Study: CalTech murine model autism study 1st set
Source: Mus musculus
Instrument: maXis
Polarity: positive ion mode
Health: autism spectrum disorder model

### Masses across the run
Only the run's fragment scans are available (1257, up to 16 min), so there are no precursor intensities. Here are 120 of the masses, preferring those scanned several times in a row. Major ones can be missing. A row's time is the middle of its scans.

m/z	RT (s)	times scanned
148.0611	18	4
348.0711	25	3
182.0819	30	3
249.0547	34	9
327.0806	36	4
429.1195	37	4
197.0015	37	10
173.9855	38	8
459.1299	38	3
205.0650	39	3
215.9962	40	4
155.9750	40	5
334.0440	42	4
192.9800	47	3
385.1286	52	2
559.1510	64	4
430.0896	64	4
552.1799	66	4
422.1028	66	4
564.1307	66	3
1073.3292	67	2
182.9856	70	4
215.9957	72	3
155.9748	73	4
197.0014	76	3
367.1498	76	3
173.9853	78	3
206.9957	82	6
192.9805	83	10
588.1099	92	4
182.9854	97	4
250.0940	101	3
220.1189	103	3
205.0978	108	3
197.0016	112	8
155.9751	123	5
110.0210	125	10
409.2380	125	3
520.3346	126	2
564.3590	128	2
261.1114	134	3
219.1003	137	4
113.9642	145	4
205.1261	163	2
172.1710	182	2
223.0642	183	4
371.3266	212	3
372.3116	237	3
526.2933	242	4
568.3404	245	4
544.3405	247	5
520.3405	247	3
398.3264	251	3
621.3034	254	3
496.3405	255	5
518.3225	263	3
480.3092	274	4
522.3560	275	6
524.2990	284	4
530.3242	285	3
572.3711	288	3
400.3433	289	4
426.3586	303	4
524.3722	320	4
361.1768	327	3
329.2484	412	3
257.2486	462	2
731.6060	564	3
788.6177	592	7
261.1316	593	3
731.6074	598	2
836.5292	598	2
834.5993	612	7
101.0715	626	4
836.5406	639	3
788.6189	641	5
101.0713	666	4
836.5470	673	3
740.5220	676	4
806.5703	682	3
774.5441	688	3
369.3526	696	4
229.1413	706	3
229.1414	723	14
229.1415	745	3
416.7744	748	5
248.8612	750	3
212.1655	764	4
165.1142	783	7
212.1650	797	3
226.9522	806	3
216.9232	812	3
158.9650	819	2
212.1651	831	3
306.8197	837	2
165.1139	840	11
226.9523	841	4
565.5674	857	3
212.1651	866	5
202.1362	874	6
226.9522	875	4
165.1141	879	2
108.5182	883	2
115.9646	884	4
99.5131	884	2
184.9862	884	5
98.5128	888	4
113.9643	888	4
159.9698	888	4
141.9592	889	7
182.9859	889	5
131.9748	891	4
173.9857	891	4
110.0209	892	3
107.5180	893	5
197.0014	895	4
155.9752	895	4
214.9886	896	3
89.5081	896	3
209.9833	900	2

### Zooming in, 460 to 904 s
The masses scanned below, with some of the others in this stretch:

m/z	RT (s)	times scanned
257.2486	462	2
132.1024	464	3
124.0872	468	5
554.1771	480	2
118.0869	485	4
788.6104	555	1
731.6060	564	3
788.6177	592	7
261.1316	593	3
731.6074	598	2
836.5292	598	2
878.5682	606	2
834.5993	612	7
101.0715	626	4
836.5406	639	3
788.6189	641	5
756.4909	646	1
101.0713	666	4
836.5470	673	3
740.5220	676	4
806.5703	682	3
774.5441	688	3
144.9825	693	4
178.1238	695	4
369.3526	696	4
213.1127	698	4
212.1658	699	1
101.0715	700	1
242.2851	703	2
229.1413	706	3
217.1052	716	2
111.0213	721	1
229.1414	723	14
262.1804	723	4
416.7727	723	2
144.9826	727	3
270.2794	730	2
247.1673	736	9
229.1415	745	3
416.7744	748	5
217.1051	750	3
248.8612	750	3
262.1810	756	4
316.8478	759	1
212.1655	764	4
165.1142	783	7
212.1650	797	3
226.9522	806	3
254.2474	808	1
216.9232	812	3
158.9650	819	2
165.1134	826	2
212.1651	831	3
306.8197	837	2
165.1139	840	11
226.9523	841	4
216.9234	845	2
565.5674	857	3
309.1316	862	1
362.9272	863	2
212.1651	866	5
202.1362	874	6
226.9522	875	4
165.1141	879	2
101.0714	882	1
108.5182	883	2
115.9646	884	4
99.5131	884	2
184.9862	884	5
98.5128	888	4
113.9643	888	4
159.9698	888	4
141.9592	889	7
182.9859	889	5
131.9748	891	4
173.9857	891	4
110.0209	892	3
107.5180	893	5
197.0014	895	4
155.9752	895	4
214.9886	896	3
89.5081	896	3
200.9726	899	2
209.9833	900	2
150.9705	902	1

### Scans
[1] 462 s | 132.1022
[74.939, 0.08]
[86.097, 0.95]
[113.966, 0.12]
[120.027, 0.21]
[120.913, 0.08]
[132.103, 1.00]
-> Mass differences fit CH2O2 to 86.097. Low-mass fragments fit 86.097 C5H12N+. Commonly read as 86.097 (leucine or isoleucine immonium), though other structures fit. Ranked ion formulas (unconfirmed): C6H14NO2+, score 0.25. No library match.

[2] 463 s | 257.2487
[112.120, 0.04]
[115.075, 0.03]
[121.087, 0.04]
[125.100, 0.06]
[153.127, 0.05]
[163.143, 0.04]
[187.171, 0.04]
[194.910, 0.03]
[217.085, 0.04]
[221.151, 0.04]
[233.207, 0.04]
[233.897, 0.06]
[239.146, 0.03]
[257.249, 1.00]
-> Ion formula C16H33O2+; adduct and structure open. A better scan would help confirm this.

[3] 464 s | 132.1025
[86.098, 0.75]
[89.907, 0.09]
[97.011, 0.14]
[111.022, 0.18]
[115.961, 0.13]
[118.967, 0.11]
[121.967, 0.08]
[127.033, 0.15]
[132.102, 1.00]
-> Ion formula probably C6H14NO2+. A better scan would help confirm this.

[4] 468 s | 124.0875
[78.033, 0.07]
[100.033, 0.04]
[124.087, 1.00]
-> Ion formula probably C6H10N3+. A better scan would help confirm this.
Possible structures for C6H9N3 [M+H]+ (probability): 0.16 benzene-1,3,5-triamine, Nc1cc(N)cc(N)c1; 0.12 benzene-1,2,4-triamine, Nc1ccc(N)c(N)c1; 0.03 N,N-diaminoaniline, NN(N)c1ccccc1; 0.69 none of these
Assigned peaks: 78.033 C5H4N+; 124.087 C6H10N3+ precursor

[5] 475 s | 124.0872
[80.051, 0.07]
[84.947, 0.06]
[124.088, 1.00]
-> Ion formula probably C6H10N3+. A better scan would help confirm this.

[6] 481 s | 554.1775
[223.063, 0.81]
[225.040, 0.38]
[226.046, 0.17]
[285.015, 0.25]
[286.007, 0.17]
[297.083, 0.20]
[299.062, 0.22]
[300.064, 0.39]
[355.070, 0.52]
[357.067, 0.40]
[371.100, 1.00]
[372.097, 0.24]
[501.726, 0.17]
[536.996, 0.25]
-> Likely siloxane background ion. A better scan would help confirm this.

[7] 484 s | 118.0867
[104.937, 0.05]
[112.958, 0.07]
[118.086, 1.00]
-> Ion formula probably C5H12NO2+. A better scan would help confirm this.

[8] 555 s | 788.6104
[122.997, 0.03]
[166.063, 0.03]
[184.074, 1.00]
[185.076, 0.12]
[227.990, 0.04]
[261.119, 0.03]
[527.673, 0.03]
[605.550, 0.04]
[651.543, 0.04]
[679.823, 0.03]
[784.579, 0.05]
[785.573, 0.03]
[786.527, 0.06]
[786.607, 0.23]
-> A weak lead: PC 36:1, C44H86NO8P, [M+H]+.
Assigned peaks: 651.543 C40H76O4P+

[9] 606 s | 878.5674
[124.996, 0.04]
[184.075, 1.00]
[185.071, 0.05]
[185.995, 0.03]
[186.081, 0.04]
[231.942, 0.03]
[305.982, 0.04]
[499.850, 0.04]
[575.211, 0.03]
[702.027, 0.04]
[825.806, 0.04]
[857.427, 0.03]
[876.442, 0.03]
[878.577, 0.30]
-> C52H81NO8P+; most likely C52H80NO8P as [M+H]+. No structure assigned. Likely class: Glycerophospholipids.
Assigned peaks: 184.075 C12H10NO+

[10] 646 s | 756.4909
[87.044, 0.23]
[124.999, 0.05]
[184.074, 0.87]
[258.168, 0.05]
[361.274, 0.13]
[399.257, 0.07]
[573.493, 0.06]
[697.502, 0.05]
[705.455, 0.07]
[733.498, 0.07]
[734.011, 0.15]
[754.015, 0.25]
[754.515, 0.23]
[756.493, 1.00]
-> Low-mass fragments fit 87.044 C4H7O2+. Formula: undetermined. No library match.

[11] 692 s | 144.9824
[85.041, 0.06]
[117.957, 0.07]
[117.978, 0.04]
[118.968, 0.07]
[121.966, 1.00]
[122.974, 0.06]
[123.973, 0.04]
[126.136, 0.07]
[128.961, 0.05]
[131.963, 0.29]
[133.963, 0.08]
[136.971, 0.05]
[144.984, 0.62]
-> Likely inorganic or metal-containing ion.

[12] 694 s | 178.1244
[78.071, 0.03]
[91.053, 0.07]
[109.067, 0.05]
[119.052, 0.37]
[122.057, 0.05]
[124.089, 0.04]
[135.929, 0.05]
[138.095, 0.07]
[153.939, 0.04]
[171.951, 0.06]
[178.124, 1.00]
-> Mass differences fit C3H9N to 119.052. Ranked ion formulas (unconfirmed): C8H20NOS+, score 0.14. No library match.

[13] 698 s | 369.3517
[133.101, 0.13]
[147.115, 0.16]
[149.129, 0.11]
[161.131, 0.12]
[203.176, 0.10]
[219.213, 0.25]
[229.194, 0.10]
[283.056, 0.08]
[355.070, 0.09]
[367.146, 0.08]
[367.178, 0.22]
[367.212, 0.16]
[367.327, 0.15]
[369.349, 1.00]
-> Ion formula C27H45+; adduct and structure open. A better scan would help confirm this.

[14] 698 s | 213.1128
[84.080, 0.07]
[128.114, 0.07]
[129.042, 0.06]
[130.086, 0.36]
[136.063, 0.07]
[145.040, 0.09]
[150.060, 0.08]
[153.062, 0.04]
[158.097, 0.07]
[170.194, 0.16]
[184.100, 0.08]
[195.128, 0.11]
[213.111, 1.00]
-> Low-mass fragments fit 158.097 C11H12N+, 84.080 C5H10N+. Commonly read as 84.080 (lysine or pipecolate immonium), though other structures fit. Formula: undetermined. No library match.

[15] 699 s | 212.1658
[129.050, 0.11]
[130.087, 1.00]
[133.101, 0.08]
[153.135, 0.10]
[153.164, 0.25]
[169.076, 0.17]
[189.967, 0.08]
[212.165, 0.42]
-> Ion formula probably C12H22NO2+. A better scan would help confirm this.
Possible structures for C12H21NO2 [M+H]+ (probability): 0.15 1-cyclohexylpiperidine-2-carboxylic acid, O=C(O)C1CCCCN1C1CCCCC1; 0.12 1-(cyclohexylamino)cyclopentane-1-carboxylic acid, O=C(O)C1(NC2CCCCC2)CCCC1; 0.03 cyclohexyl piperidine-2-carboxylate, O=C(OC1CCCCC1)C1CCCCN1; 0.70 none of these
Assigned peaks: 130.087 C6H12NO2+; 133.101 C10H13+; 153.164 C11H21+; 212.165 C12H22NO2+ precursor

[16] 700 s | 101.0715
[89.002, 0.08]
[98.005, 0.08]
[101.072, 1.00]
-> Ion formula probably C4H9N2O+. A better scan would help confirm this.

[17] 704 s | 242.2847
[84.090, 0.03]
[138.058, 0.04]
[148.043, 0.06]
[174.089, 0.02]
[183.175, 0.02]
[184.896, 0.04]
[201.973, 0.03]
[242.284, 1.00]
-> Ion formula probably C16H36N+.

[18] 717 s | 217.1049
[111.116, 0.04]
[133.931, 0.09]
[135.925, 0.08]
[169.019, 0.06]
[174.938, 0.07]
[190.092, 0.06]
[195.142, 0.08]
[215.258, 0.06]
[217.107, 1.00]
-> Likely inorganic or metal-containing ion. A better scan would help confirm this.

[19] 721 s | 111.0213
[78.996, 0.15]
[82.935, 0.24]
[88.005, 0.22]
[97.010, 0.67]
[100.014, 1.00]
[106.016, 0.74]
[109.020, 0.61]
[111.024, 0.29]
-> Ion formula probably C2H8O3P+. A better scan would help confirm this. Much of the strong signal is not assigned to this ion.

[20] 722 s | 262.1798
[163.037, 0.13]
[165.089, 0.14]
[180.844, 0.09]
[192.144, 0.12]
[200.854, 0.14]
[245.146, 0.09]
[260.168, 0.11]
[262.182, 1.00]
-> Ion formula probably C16H24NO2+.

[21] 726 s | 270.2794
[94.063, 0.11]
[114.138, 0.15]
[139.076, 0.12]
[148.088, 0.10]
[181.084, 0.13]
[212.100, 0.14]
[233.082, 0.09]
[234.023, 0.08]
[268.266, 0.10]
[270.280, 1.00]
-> Ion formula C17H36NO+; adduct and structure open. A better scan would help confirm this.

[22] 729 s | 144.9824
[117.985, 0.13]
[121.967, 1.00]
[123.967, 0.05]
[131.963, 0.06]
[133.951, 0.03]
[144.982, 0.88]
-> Likely inorganic or metal-containing ion.

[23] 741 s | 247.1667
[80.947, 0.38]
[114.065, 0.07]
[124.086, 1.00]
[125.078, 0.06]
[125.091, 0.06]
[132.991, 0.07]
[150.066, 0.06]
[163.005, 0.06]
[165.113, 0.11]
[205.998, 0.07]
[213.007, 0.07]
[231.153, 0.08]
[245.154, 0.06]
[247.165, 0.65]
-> Ion formula probably C12H19N6+. A better scan would help confirm this.
Assigned peaks: 124.086 C6H10N3+; 165.113 C8H13N4+; 247.165 C12H19N6+ precursor

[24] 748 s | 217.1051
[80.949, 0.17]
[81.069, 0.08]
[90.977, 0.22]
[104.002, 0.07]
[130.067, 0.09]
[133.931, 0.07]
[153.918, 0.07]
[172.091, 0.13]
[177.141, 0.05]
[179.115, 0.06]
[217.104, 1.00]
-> Likely inorganic or metal-containing ion. A better scan would help confirm this.

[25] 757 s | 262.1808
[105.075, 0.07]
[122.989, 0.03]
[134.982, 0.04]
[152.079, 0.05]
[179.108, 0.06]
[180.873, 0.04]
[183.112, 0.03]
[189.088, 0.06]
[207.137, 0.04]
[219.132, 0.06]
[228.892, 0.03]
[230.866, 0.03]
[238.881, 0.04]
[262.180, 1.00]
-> Ion formula probably C16H24NO2+. A better scan would help confirm this.

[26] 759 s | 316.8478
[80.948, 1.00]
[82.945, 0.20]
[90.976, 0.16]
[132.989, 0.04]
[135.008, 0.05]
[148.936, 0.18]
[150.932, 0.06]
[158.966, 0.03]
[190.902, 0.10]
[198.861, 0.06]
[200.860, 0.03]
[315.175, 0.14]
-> Likely inorganic or metal-containing ion.

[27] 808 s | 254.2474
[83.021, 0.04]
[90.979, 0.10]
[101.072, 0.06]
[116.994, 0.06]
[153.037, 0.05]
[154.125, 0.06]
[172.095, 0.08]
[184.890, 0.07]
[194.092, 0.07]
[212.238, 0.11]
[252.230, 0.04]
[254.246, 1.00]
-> Ion formula probably C16H32NO+.

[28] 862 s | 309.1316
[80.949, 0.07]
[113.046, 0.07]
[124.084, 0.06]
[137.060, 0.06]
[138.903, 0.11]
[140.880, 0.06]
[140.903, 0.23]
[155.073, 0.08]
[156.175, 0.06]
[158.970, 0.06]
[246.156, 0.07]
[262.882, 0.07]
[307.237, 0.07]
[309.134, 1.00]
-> Low-mass fragments fit 137.060 C8H9O2+. Formula: undetermined. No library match.

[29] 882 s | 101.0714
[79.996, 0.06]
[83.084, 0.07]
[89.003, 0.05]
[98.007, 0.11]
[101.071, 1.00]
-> Ion formula probably C4H9N2O+.

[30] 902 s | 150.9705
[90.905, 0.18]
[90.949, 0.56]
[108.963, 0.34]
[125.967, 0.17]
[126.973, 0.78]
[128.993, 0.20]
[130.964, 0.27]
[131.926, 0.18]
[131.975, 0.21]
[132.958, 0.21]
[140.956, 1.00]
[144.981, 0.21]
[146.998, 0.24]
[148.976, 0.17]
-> Mass differences fit HF to 130.964, C2H4O2 to 90.949. Formula: undetermined. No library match.

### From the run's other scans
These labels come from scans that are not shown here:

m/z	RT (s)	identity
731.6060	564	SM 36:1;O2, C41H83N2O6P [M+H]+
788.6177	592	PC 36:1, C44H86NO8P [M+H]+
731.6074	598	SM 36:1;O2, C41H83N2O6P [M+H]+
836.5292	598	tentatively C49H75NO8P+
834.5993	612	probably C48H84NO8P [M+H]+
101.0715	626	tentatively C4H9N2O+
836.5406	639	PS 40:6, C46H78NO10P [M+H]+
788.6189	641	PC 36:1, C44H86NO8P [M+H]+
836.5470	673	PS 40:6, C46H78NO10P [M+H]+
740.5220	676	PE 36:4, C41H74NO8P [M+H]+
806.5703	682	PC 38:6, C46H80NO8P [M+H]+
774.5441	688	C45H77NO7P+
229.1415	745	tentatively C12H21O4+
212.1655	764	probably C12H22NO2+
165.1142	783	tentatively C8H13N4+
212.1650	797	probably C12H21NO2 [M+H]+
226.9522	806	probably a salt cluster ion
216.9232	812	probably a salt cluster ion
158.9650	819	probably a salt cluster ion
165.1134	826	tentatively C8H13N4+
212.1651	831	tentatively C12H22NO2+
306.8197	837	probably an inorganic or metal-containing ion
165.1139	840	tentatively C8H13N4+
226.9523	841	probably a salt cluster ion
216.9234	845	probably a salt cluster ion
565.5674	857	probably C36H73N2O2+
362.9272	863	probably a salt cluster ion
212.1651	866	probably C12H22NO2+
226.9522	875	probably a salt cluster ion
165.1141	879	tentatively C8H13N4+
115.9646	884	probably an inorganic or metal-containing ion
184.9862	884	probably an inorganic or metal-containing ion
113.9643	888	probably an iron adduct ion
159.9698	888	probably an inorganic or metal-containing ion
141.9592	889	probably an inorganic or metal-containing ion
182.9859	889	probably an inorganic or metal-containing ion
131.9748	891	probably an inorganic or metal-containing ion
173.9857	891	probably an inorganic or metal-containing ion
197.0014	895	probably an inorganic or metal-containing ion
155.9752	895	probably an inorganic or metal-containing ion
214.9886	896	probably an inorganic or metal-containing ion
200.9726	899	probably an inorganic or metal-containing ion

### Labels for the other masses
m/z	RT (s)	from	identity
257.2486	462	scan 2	probably C16H33O2+
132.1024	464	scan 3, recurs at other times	tentatively C6H14NO2+ (perhaps background, or a peak's tail)
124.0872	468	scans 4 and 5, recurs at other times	tentatively C6H10N3+ (perhaps background, or a peak's tail)
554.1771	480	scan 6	probably a siloxane background ion
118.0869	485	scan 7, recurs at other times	tentatively C5H12NO2+ (perhaps background, or a peak's tail)
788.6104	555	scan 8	tentatively PC 36:1, C44H86NO8P [M+H]+
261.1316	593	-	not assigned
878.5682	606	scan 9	probably C52H80NO8P [M+H]+
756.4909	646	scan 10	not assigned
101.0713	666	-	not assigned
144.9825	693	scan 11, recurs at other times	probably an inorganic or metal-containing ion (perhaps background, or a peak's tail)
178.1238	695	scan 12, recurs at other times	not assigned (perhaps background, or a peak's tail)
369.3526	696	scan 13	probably C27H45+
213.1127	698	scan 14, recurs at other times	not assigned (perhaps background, or a peak's tail)
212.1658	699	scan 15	tentatively C12H22NO2+
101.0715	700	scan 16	tentatively C4H9N2O+
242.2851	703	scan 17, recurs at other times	tentatively C16H36N+ (perhaps background, or a peak's tail)
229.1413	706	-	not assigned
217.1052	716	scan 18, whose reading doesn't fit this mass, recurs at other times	not assigned (perhaps background, or a peak's tail)
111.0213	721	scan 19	tentatively C2H8O3P+ (the spectrum may be mixed)
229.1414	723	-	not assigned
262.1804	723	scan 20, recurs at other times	tentatively C16H24NO2+ (perhaps background, or a peak's tail)
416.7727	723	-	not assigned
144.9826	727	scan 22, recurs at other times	probably an inorganic or metal-containing ion (perhaps background, or a peak's tail)
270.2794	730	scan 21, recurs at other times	probably C17H36NO+ (perhaps background, or a peak's tail)
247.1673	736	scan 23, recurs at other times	tentatively C12H19N6+ (perhaps background, or a peak's tail)
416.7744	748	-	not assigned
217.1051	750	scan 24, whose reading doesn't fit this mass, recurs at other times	not assigned (perhaps background, or a peak's tail)
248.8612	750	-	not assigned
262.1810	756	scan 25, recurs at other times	tentatively C16H24NO2+ (perhaps background, or a peak's tail)
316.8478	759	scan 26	probably an inorganic or metal-containing ion
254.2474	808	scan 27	tentatively C16H32NO+
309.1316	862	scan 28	not assigned
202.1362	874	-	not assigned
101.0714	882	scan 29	tentatively C4H9N2O+
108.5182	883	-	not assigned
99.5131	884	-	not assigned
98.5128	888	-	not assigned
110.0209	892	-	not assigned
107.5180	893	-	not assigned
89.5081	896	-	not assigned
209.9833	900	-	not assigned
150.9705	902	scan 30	not assigned